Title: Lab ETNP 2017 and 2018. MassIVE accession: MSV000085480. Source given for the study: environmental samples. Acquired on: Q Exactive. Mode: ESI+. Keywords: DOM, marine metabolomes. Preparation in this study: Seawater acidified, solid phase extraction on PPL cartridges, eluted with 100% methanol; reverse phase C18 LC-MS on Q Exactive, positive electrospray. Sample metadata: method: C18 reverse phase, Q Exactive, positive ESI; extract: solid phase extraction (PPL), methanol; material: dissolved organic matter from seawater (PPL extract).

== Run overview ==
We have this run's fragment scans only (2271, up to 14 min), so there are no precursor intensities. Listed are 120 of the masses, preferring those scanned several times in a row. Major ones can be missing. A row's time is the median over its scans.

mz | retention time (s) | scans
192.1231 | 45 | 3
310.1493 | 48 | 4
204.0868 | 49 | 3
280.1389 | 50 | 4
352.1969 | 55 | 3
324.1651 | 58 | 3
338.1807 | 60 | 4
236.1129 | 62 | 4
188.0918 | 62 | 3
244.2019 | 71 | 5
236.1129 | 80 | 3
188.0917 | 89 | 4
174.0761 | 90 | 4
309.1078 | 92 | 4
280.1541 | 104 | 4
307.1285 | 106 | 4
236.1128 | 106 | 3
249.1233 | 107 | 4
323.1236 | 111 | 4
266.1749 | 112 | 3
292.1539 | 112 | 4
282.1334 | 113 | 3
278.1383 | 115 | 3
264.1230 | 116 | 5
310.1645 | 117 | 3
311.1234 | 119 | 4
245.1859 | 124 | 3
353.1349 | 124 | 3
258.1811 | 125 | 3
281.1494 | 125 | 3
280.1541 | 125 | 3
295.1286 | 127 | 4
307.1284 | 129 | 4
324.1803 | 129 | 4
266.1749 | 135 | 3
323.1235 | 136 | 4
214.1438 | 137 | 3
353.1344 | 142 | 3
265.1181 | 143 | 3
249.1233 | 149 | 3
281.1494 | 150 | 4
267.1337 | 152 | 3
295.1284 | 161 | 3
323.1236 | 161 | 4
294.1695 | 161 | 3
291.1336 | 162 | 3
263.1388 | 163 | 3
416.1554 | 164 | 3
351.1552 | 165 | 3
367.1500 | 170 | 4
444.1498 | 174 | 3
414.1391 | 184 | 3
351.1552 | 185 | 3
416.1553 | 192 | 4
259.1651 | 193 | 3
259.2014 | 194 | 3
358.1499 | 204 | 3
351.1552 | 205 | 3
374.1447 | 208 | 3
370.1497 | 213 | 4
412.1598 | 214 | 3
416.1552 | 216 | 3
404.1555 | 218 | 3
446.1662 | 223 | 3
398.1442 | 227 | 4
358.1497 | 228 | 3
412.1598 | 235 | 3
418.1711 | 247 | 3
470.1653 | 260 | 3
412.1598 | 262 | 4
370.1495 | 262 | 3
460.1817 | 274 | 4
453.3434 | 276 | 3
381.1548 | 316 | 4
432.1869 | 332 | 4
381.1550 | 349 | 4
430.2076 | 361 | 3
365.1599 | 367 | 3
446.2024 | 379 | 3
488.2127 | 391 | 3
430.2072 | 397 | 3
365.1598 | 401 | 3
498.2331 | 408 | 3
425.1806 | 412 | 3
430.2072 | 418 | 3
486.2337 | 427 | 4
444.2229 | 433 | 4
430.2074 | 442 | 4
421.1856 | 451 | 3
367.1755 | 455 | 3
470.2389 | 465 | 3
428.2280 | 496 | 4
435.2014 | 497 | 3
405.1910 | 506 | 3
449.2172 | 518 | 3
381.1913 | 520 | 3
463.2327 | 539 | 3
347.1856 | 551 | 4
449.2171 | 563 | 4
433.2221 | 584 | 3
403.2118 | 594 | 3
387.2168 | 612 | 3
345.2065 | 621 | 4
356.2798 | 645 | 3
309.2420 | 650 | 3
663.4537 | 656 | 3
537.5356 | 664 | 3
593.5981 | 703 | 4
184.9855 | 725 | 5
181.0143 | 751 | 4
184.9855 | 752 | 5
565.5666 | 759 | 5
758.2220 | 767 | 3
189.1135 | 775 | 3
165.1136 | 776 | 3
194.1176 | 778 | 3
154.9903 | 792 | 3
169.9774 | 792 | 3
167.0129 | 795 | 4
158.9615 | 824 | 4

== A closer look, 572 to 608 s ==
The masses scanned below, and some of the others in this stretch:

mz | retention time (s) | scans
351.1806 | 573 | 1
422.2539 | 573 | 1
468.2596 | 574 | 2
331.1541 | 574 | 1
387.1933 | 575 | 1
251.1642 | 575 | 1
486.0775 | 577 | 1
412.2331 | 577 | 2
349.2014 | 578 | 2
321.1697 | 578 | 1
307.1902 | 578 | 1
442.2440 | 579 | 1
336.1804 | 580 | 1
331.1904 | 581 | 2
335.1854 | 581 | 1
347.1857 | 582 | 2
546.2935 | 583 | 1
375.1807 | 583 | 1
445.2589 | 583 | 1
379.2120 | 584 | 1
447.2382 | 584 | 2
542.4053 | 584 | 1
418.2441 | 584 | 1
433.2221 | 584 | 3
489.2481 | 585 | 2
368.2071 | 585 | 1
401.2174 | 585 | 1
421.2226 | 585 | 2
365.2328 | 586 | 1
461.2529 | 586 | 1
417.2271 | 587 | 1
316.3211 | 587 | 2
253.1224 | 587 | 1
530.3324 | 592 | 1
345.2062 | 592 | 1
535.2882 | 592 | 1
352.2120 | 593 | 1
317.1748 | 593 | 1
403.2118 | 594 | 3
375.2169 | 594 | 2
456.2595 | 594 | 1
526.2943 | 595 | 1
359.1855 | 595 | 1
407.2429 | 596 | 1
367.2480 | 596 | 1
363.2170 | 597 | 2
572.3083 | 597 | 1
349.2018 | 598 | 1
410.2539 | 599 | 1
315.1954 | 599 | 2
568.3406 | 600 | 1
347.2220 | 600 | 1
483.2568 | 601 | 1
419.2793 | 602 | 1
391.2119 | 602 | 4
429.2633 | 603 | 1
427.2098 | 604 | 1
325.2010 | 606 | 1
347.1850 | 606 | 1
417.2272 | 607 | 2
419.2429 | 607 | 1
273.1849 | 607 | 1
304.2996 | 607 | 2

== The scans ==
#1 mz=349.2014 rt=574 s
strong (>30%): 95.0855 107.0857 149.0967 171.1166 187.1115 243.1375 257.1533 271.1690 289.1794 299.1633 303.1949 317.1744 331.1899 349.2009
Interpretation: The ion is C20H29O5+.
Annotated peaks: 95.0855: C7H11+; 107.0857: C8H11+; 149.0967: C10H13O+; 171.1166: C13H15+; 187.1115: C13H15O+; 243.1375: C16H19O2+; 257.1533: C17H21O2+ (C3H8O3 lost); 271.1690: C18H23O2+ (C2H6O3 lost); 289.1794: C18H25O3+ (C2H4O2 lost); 299.1633: C19H23O3+; 303.1949: C19H27O3+ (CH2O2 lost); 317.1744: C19H25O4+ (CH4O lost); 331.1899: C20H27O4+ (H2O lost); 349.2009: C20H29O5+ precursor

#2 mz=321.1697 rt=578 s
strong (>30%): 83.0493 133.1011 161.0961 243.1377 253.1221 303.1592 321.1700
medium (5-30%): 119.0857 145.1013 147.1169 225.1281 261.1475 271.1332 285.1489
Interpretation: Likely formula C18H24O5 ([M+H]+, ion C18H25O5+).
Annotated peaks: 83.0493: C5H7O+; 119.0857: C9H11+; 133.1011: C10H13+; 145.1013: C11H13+; 147.1169: C11H15+; 161.0961: C11H13O+; 225.1281: C16H17O+; 243.1377: C16H19O2+ (C2H6O3 lost); 253.1221: C17H17O2+; 261.1475: C16H21O3+ (C2H4O2 lost); 271.1332: C17H19O3+; 285.1489: C18H21O3+ (2 H2O lost); 303.1592: C18H23O4+ (H2O lost); 321.1700: C18H25O5+ precursor

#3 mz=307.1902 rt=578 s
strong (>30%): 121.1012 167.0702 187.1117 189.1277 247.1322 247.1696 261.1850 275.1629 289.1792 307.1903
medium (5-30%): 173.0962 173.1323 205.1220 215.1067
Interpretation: The ion is C18H27O4+.
Annotated peaks: 121.1012: C9H13+; 167.0702: C9H11O3+; 173.0962: C12H13O+; 173.1323: C13H17+; 187.1117: C13H15O+; 189.1277: C13H17O+; 205.1220: C13H17O2+; 247.1322: C15H19O3+ (C3H8O lost); 247.1696: C16H23O2+ (C2H4O2 lost); 261.1850: C17H25O2+ (CH2O2 lost); 275.1629: C17H23O3+ (CH4O lost); 289.1792: C18H25O3+ (H2O lost); 307.1903: C18H27O4+ precursor

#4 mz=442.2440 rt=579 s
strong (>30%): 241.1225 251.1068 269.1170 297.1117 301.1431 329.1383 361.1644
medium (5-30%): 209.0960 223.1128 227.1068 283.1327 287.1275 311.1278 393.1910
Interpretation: Likely formula C22H32O8 ([M+NH4]+, ion C22H36NO8+).
Annotated peaks: 209.0960: C15H13O+; 223.1128: C16H15O+; 227.1068: C15H15O2+; 241.1225: C16H17O2+; 311.1278: C19H19O4+; 329.1383: C19H21O5+; 361.1644: C20H25O6+; 393.1910: C21H29O7+

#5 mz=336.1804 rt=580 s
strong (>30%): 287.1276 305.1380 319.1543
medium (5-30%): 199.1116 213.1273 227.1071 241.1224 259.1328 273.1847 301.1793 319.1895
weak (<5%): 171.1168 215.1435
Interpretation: Likely formula C18H22O5 ([M+NH4]+, ion C18H26NO5+).
Annotated peaks: 171.1168: C13H15+; 199.1116: C14H15O+; 213.1273: C15H17O+; 215.1435: C15H19O+; 227.1071: C15H15O2+; 241.1224: C16H17O2+; 259.1328: C16H19O3+ (C2H7NO2 lost); 287.1276: C17H19O4+; 305.1380: C17H21O5+ (CH5N lost); 319.1543: C18H23O5+ (NH3 lost)

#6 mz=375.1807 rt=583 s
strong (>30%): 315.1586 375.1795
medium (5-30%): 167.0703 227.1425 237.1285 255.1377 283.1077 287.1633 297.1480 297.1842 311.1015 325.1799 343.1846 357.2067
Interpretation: The ion is C21H27O6+.
Annotated peaks: 167.0703: C9H11O3+; 227.1425: C16H19O+; 237.1285: C17H17O+; 255.1377: C17H19O2+; 287.1633: C18H23O3+ (C3H4O3 lost); 297.1480: C19H21O3+ (C2H6O3 lost); 297.1842: C20H25O2+ (CH2O4 lost); 315.1586: C19H23O4+ (C2H4O2 lost); 375.1795: C21H27O6+ precursor

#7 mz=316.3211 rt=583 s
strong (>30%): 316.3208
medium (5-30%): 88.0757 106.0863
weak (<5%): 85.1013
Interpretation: The ion is C19H42NO2+.
Annotated peaks: 85.1013: C6H13+; 316.3208: C19H42NO2+ precursor

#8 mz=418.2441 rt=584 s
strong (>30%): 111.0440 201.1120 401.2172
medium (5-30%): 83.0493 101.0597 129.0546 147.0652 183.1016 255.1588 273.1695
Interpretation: The ion is C20H36NO8+. Class: Carboxylic acids and derivatives.
Annotated peaks: 83.0493: C5H7O+; 101.0597: C5H9O2+; 111.0440: C6H7O2+; 129.0546: C6H9O3+; 147.0652: C6H11O4+; 183.1016: C10H15O3+; 201.1120: C10H17O4+; 255.1588: C14H23O4+; 273.1695: C14H25O5+; 401.2172: C20H33O8+ (NH3 lost)

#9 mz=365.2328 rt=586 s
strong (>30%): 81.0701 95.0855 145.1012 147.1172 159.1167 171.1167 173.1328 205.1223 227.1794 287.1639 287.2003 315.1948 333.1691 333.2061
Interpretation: The ion is C21H33O5+.
Annotated peaks: 81.0701: C6H9+; 95.0855: C7H11+; 145.1012: C11H13+; 147.1172: C11H15+; 159.1167: C12H15+; 171.1167: C13H15+; 173.1328: C13H17+; 205.1223: C13H17O2+; 227.1794: C17H23+; 287.1639: C18H23O3+; 287.2003: C19H27O2+ (C2H6O3 lost); 315.1948: C20H27O3+; 333.2061: C20H29O4+ (CH4O lost)

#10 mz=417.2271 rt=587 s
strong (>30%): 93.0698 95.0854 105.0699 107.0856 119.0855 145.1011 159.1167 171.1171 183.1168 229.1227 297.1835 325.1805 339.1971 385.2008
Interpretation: The ion is C24H33O6+.
Annotated peaks: 93.0698: C7H9+; 95.0854: C7H11+; 105.0699: C8H9+; 107.0856: C8H11+; 119.0855: C9H11+; 145.1011: C11H13+; 159.1167: C12H15+; 171.1171: C13H15+; 183.1168: C14H15+; 229.1227: C15H17O2+; 297.1835: C20H25O2+; 325.1805: C21H25O3+ (C3H8O3 lost); 339.1971: C22H27O3+ (C2H6O3 lost); 385.2008: C23H29O5+ (CH4O lost)

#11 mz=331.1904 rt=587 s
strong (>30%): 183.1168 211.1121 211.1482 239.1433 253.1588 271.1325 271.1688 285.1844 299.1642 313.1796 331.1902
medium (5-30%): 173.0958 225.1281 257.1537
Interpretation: The ion is C20H27O4+.
Annotated peaks: 173.0958: C12H13O+; 183.1168: C14H15+; 211.1121: C15H15O+; 211.1482: C16H19+; 225.1281: C16H17O+; 239.1433: C17H19O+ (C3H8O3 lost); 253.1588: C18H21O+ (C2H6O3 lost); 257.1537: C17H21O2+ (C3H6O2 lost); 271.1325: C17H19O3+ (C3H8O lost); 271.1688: C18H23O2+ (C2H4O2 lost); 285.1844: C19H25O2+ (CH2O2 lost); 299.1642: C19H23O3+ (CH4O lost); 313.1796: C20H25O3+ (H2O lost); 331.1902: C20H27O4+ precursor

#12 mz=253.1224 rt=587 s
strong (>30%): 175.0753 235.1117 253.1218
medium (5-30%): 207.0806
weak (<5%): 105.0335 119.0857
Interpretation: The ion is C17H17O2+.
Annotated peaks: 105.0335: C7H5O+; 119.0857: C9H11+; 175.0753: C11H11O2+ (C6H6 lost); 207.0806: C15H11O+ (C2H6O lost); 235.1117: C17H15O+ (H2O lost); 253.1218: C17H17O2+ precursor

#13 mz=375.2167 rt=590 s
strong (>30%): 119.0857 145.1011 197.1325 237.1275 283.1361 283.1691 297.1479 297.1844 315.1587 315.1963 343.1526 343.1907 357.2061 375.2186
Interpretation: The ion is C22H31O5+.
Annotated peaks: 119.0857: C9H11+; 145.1011: C11H13+; 197.1325: C15H17+; 283.1691: C19H23O2+ (C3H8O3 lost); 297.1479: C19H21O3+; 297.1844: C20H25O2+ (C2H6O3 lost); 315.1587: C19H23O4+ (C3H8O lost); 315.1963: C20H27O3+ (C2H4O2 lost); 343.1907: C21H27O4+ (CH4O lost); 357.2061: C22H29O4+ (H2O lost); 375.2186: C22H31O5+ precursor

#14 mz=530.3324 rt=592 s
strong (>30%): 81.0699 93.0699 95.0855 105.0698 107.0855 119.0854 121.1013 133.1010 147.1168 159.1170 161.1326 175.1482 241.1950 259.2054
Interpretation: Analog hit: a known compound | C=C1C(OC2OC(CO)C(O)C(O)C2O)CC2C(C)(C)C(O)CCC2(C)C1CCC(C)=CCO | [M+NH4]+ | delta +27.9949 | +CO. That gives C27H44O9 ([M+NH4]+). The link is tentative.
Annotated peaks: 81.0699: C6H9+; 93.0699: C7H9+; 95.0855: C7H11+; 105.0698: C8H9+; 107.0855: C8H11+; 119.0854: C9H11+; 121.1013: C9H13+; 133.1010: C10H13+; 147.1168: C11H15+; 159.1170: C12H15+; 161.1326: C12H17+; 175.1482: C13H19+; 241.1950: C18H25+

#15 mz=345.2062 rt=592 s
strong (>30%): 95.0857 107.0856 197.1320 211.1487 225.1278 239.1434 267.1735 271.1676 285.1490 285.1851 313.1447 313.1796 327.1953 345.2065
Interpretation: The ion is C21H29O4+.
Annotated peaks: 95.0857: C7H11+; 107.0856: C8H11+; 197.1320: C15H17+; 211.1487: C16H19+; 225.1278: C16H17O+; 239.1434: C17H19O+; 267.1735: C19H23O+ (C2H6O3 lost); 285.1490: C18H21O3+ (C3H8O lost); 285.1851: C19H25O2+ (C2H4O2 lost); 313.1796: C20H25O3+ (CH4O lost); 327.1953: C21H27O3+ (H2O lost); 345.2065: C21H29O4+ precursor

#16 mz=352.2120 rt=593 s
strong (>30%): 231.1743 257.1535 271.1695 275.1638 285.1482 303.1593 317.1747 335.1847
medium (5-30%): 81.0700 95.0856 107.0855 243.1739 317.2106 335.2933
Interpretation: Likely formula C19H26O5 ([M+NH4]+, ion C19H30NO5+).
Annotated peaks: 81.0700: C6H9+; 95.0856: C7H11+; 107.0855: C8H11+; 231.1743: C16H23O+; 243.1739: C17H23O+; 257.1535: C17H21O2+; 271.1695: C18H23O2+; 275.1638: C17H23O3+ (C2H7NO2 lost); 285.1482: C18H21O3+; 303.1593: C18H23O4+; 317.1747: C19H25O4+ (H2O + NH3 lost); 335.1847: C19H27O5+ (NH3 lost)

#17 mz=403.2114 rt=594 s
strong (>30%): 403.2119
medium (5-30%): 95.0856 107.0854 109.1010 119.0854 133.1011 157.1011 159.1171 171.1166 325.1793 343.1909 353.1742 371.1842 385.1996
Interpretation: The ion is C23H31O6+.
Annotated peaks: 95.0856: C7H11+; 107.0854: C8H11+; 109.1010: C8H13+; 119.0854: C9H11+; 133.1011: C10H13+; 157.1011: C12H13+; 159.1171: C12H15+; 171.1166: C13H15+; 325.1793: C21H25O3+ (C2H6O3 lost); 343.1909: C21H27O4+ (C2H4O2 lost); 353.1742: C22H25O4+; 371.1842: C22H27O5+ (CH4O lost); 385.1996: C23H29O5+ (H2O lost); 403.2119: C23H31O6+ precursor

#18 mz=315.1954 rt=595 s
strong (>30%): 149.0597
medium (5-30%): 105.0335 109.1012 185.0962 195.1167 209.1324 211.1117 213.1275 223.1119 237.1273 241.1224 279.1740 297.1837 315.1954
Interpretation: The ion is C20H27O3+.
Annotated peaks: 105.0335: C7H5O+; 109.1012: C8H13+; 149.0597: C9H9O2+; 185.0962: C13H13O+; 195.1167: C15H15+; 209.1324: C16H17+; 211.1117: C15H15O+; 213.1275: C15H17O+; 237.1273: C17H17O+; 241.1224: C16H17O2+ (C4H10O lost); 279.1740: C20H23O+ (2 H2O lost); 297.1837: C20H25O2+ (H2O lost); 315.1954: C20H27O3+ precursor

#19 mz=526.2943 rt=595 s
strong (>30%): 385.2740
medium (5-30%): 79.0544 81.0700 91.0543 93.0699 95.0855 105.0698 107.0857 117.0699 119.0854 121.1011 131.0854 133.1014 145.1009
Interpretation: lysophosphatidylethanolamine; LPE 22:6; C27H44NO7P; [M+H]+.
Annotated peaks: 79.0544: C6H7+; 81.0700: C6H9+; 91.0543: C7H7+; 93.0699: C7H9+; 95.0855: C7H11+; 105.0698: C8H9+; 107.0857: C8H11+; 117.0699: C9H9+; 119.0854: C9H11+; 121.1011: C9H13+; 131.0854: C10H11+; 133.1014: C10H13+; 145.1009: C11H13+; 385.2740: C25H37O3+

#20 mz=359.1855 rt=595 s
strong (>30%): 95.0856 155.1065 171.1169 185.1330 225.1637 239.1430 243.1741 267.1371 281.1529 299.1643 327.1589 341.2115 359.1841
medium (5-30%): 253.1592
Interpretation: The ion is C21H27O5+.
Annotated peaks: 95.0856: C7H11+; 155.1065: C9H15O2+; 171.1169: C13H15+; 185.1330: C14H17+; 225.1637: C17H21+; 239.1430: C17H19O+; 243.1741: C17H23O+; 253.1592: C18H21O+; 267.1371: C18H19O2+ (C3H8O3 lost); 281.1529: C19H21O2+ (C2H6O3 lost); 299.1643: C19H23O3+ (C2H4O2 lost); 327.1589: C20H23O4+ (CH4O lost); 359.1841: C21H27O5+ precursor

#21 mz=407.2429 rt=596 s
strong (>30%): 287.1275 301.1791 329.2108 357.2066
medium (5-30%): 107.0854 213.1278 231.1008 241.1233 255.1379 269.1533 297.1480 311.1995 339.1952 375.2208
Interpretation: Likely formula C23H34O6 ([M+H]+, ion C23H35O6+).
Annotated peaks: 107.0854: C8H11+; 213.1278: C15H17O+; 231.1008: C14H15O3+; 301.1791: C19H25O3+; 311.1995: C21H27O2+; 329.2108: C21H29O3+ (C2H6O3 lost); 339.1952: C22H27O3+; 357.2066: C22H29O4+

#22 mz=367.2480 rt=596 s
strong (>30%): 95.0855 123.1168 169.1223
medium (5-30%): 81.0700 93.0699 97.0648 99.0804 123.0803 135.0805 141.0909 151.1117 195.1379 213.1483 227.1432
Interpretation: Likely formula C21H34O5 ([M+H]+, ion C21H35O5+).
Annotated peaks: 81.0700: C6H9+; 93.0699: C7H9+; 95.0855: C7H11+; 97.0648: C6H9O+; 99.0804: C6H11O+; 123.0803: C8H11O+; 123.1168: C9H15+; 135.0805: C9H11O+; 141.0909: C8H13O2+; 151.1117: C10H15O+; 169.1223: C10H17O2+; 195.1379: C12H19O2+; 213.1483: C12H21O3+

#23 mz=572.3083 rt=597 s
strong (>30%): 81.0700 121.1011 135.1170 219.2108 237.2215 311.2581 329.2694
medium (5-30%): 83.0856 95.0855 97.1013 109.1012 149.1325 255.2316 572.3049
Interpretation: Likely the lipid SQMG 16:1 (C25H46O11S, [M+NH4]+).
Annotated peaks: 81.0700: C6H9+; 83.0856: C6H11+; 95.0855: C7H11+; 97.1013: C7H13+; 109.1012: C8H13+; 121.1011: C9H13+; 135.1170: C10H15+; 149.1325: C11H17+; 219.2108: C16H27+; 237.2215: C16H29O+; 255.2316: C16H31O2+; 311.2581: C19H35O3+; 329.2694: C19H37O4+; 572.3049: C25H50NO11S+ precursor

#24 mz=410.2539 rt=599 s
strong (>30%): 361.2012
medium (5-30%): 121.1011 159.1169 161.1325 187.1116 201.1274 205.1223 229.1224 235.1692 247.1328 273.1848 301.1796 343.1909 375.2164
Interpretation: Likely formula C22H32O6 ([M+NH4]+, ion C22H36NO6+).
Annotated peaks: 121.1011: C9H13+; 159.1169: C12H15+; 161.1325: C12H17+; 187.1116: C13H15O+; 201.1274: C14H17O+; 205.1223: C13H17O2+; 235.1692: C15H23O2+; 247.1328: C15H19O3+; 273.1848: C18H25O2+; 301.1796: C19H25O3+; 343.1909: C21H27O4+; 361.2012: C21H29O5+; 375.2164: C22H31O5+ (H2O + NH3 lost)

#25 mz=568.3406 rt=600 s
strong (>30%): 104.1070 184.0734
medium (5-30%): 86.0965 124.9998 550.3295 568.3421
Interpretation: LPC 22:6, C30H50NO7P, [M+H]+; lysophosphatidylcholine by its class-specific fragments.
Annotated peaks: 86.0965: C5H12N+; 104.1070: C5H14NO+; 124.9998: C2H6O4P+; 184.0734: C5H15NO4P+; 550.3295: C30H49NO6P+ (H2O lost); 568.3421: C30H51NO7P+ precursor

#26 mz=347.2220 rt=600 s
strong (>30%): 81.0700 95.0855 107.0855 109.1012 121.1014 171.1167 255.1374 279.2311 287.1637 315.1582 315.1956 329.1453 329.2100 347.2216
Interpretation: Likely formula C21H30O4 ([M+H]+, ion C21H31O4+).
Annotated peaks: 81.0700: C6H9+; 95.0855: C7H11+; 107.0855: C8H11+; 109.1012: C8H13+; 121.1014: C9H13+; 171.1167: C13H15+; 287.1637: C18H23O3+ (C3H8O lost); 315.1956: C20H27O3+ (CH4O lost); 329.2100: C21H29O3+ (H2O lost); 347.2216: C21H31O4+ precursor

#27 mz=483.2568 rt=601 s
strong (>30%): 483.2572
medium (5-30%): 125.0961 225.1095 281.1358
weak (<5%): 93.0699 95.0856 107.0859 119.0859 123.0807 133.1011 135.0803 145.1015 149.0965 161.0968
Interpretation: Likely formula C23H40O9 ([M+Na]+, ion C23H40NaO9+).
Annotated peaks: 93.0699: C7H9+; 95.0856: C7H11+; 107.0859: C8H11+; 119.0859: C9H11+; 123.0807: C8H11O+; 125.0961: C8H13O+; 133.1011: C10H13+; 135.0803: C9H11O+; 145.1015: C11H13+; 149.0965: C10H13O+; 161.0968: C11H13O+; 225.1095: C10H18NaO4+; 281.1358: C13H22NaO5+; 483.2572: C23H40NaO9+ precursor

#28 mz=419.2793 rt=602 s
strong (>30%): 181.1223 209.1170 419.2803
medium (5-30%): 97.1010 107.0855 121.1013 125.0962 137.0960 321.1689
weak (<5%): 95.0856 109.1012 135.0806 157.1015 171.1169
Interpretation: [M+H]+ of C25H38O5; a weak lead is smenopyrone, CCc1oc(C(C)C(O)C(C)C2=C(C)C(=O)C(C)C(C(C)CC)O2)c(C)c(=O)c1C or something close to it.
Annotated peaks: 95.0856: C7H11+; 97.1010: C7H13+; 107.0855: C8H11+; 109.1012: C8H13+; 121.1013: C9H13+; 125.0962: C8H13O+; 135.0806: C9H11O+; 137.0960: C9H13O+; 157.1015: C12H13+; 171.1169: C13H15+; 181.1223: C11H17O2+; 209.1170: C12H17O3+; 321.1689: C18H25O5+ (C7H14 lost); 419.2803: C25H39O5+ precursor
Candidates for C25H38O5 [M+H]+, with the chance of each: smenopyrone, CCc1oc(C(C)C(O)C(C)C2=C(C)C(=O)C(C)C(C(C)CC)O2)c(C)c(=O)c1C (17%); something else (83%)

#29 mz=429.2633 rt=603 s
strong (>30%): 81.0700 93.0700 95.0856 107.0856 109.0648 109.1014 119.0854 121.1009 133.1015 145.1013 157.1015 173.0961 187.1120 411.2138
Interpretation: The ion is C26H37O5+. This scan alone may not settle the call.
Annotated peaks: 81.0700: C6H9+; 93.0700: C7H9+; 95.0856: C7H11+; 107.0856: C8H11+; 109.0648: C7H9O+; 109.1014: C8H13+; 119.0854: C9H11+; 121.1009: C9H13+; 133.1015: C10H13+; 145.1013: C11H13+; 157.1015: C12H13+; 173.0961: C12H13O+; 187.1120: C13H15O+

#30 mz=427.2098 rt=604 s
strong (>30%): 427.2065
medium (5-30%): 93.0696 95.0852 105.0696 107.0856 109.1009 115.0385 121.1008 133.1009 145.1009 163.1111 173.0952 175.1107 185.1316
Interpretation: Low-mass fragments fit 145.1009 C11H13+, 133.1009 C10H13+, 121.1008 C9H13+, 115.0385 C5H7O3+, 109.1009 C8H13+, 107.0856 C8H11+, 105.0696 C8H9+, 95.0852 C7H11+, 93.0696 C7H9+.

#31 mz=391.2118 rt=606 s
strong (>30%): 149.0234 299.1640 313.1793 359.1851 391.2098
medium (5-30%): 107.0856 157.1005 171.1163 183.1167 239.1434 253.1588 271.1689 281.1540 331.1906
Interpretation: The ion is C22H31O6+.
Annotated peaks: 107.0856: C8H11+; 149.0234: C8H5O3+; 157.1005: C12H13+; 171.1163: C13H15+; 183.1167: C14H15+; 239.1434: C17H19O+; 253.1588: C18H21O+; 271.1689: C18H23O2+; 281.1540: C19H21O2+; 299.1640: C19H23O3+ (C3H8O3 lost); 313.1793: C20H25O3+ (C2H6O3 lost); 331.1906: C20H27O4+ (C2H4O2 lost); 359.1851: C21H27O5+ (CH4O lost); 391.2098: C22H31O6+ precursor

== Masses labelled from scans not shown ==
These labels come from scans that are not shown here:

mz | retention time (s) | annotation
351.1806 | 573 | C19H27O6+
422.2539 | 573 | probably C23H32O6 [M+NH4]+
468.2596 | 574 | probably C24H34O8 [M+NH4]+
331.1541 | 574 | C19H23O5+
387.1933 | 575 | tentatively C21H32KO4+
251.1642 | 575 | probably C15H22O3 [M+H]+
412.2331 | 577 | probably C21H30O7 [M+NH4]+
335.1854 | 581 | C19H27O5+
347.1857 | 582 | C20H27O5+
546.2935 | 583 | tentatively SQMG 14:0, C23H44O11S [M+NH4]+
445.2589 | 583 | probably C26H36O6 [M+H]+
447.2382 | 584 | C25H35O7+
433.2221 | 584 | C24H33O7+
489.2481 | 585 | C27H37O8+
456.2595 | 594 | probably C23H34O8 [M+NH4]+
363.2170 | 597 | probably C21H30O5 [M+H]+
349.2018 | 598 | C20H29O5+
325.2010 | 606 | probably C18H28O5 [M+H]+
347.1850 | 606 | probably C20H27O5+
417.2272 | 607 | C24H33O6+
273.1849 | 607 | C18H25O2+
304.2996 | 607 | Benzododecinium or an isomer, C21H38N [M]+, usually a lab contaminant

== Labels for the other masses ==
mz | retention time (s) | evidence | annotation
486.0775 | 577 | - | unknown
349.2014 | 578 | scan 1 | C20H29O5+
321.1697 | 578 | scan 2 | probably C18H24O5 [M+H]+
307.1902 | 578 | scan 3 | C18H27O4+
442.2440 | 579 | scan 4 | probably C22H32O8 [M+NH4]+
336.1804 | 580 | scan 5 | probably C18H22O5 [M+NH4]+
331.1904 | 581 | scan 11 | C20H27O4+
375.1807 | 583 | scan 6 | C21H27O6+
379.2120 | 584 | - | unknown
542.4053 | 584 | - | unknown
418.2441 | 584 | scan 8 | C20H36NO8+
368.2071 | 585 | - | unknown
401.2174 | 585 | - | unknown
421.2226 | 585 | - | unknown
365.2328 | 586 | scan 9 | C21H33O5+
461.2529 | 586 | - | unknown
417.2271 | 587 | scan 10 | C24H33O6+
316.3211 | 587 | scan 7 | C19H42NO2+
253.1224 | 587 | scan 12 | C17H17O2+
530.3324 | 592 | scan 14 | probably C27H44O9 [M+NH4]+
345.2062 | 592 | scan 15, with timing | probably [M+H-H2O]+ of the molecule that gives 363.2170 (C21H30O5)
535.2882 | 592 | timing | probably [M+Na]+ of the molecule that gives 530.3324 (C27H44O9)
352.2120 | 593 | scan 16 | probably C19H26O5 [M+NH4]+
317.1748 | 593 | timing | probably [M+H-H2O]+ of the molecule that gives 352.2120 (C19H26O5)
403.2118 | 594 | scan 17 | C23H31O6+
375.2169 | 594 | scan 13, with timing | probably [M+H-H2O]+ of the molecule that gives 410.2539 (C22H32O6)
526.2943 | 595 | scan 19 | LPE 22:6, C27H44NO7P [M+H]+
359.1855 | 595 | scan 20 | C21H27O5+
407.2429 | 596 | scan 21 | probably C23H34O6 [M+H]+
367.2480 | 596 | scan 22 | probably C21H34O5 [M+H]+
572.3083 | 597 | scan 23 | likely SQMG 16:1, C25H46O11S [M+NH4]+
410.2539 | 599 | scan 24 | probably C22H32O6 [M+NH4]+
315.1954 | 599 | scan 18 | C20H27O3+
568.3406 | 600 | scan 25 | LPC 22:6, C30H50NO7P [M+H]+
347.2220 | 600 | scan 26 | probably C21H30O4 [M+H]+
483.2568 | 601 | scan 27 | probably C23H40O9 [M+Na]+
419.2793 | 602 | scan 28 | tentatively smenopyrone or an isomer, C25H38O5 [M+H]+
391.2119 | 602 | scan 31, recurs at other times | C22H31O6+ (perhaps background, or a peak's tail)
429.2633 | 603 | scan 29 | probably C26H37O5+
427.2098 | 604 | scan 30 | unknown
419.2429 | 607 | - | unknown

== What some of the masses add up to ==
- At 592 s, 2 masses probably come from one molecule, C27H44O9: 530.3324 [M+NH4]+ and 535.2882 [M+Na]+.
- At 593 s, 2 masses probably come from one molecule, C19H26O5: 352.2120 [M+NH4]+ and 317.1748 [M+H-H2O]+.
- At 597 s, 2 masses probably come from one molecule, C21H30O5: 363.2170 [M+H]+ and 345.2062 [M+H-H2O]+.
- At 599 s, 2 masses probably come from one molecule, C22H32O6: 410.2539 [M+NH4]+ and 375.2169 [M+H-H2O]+.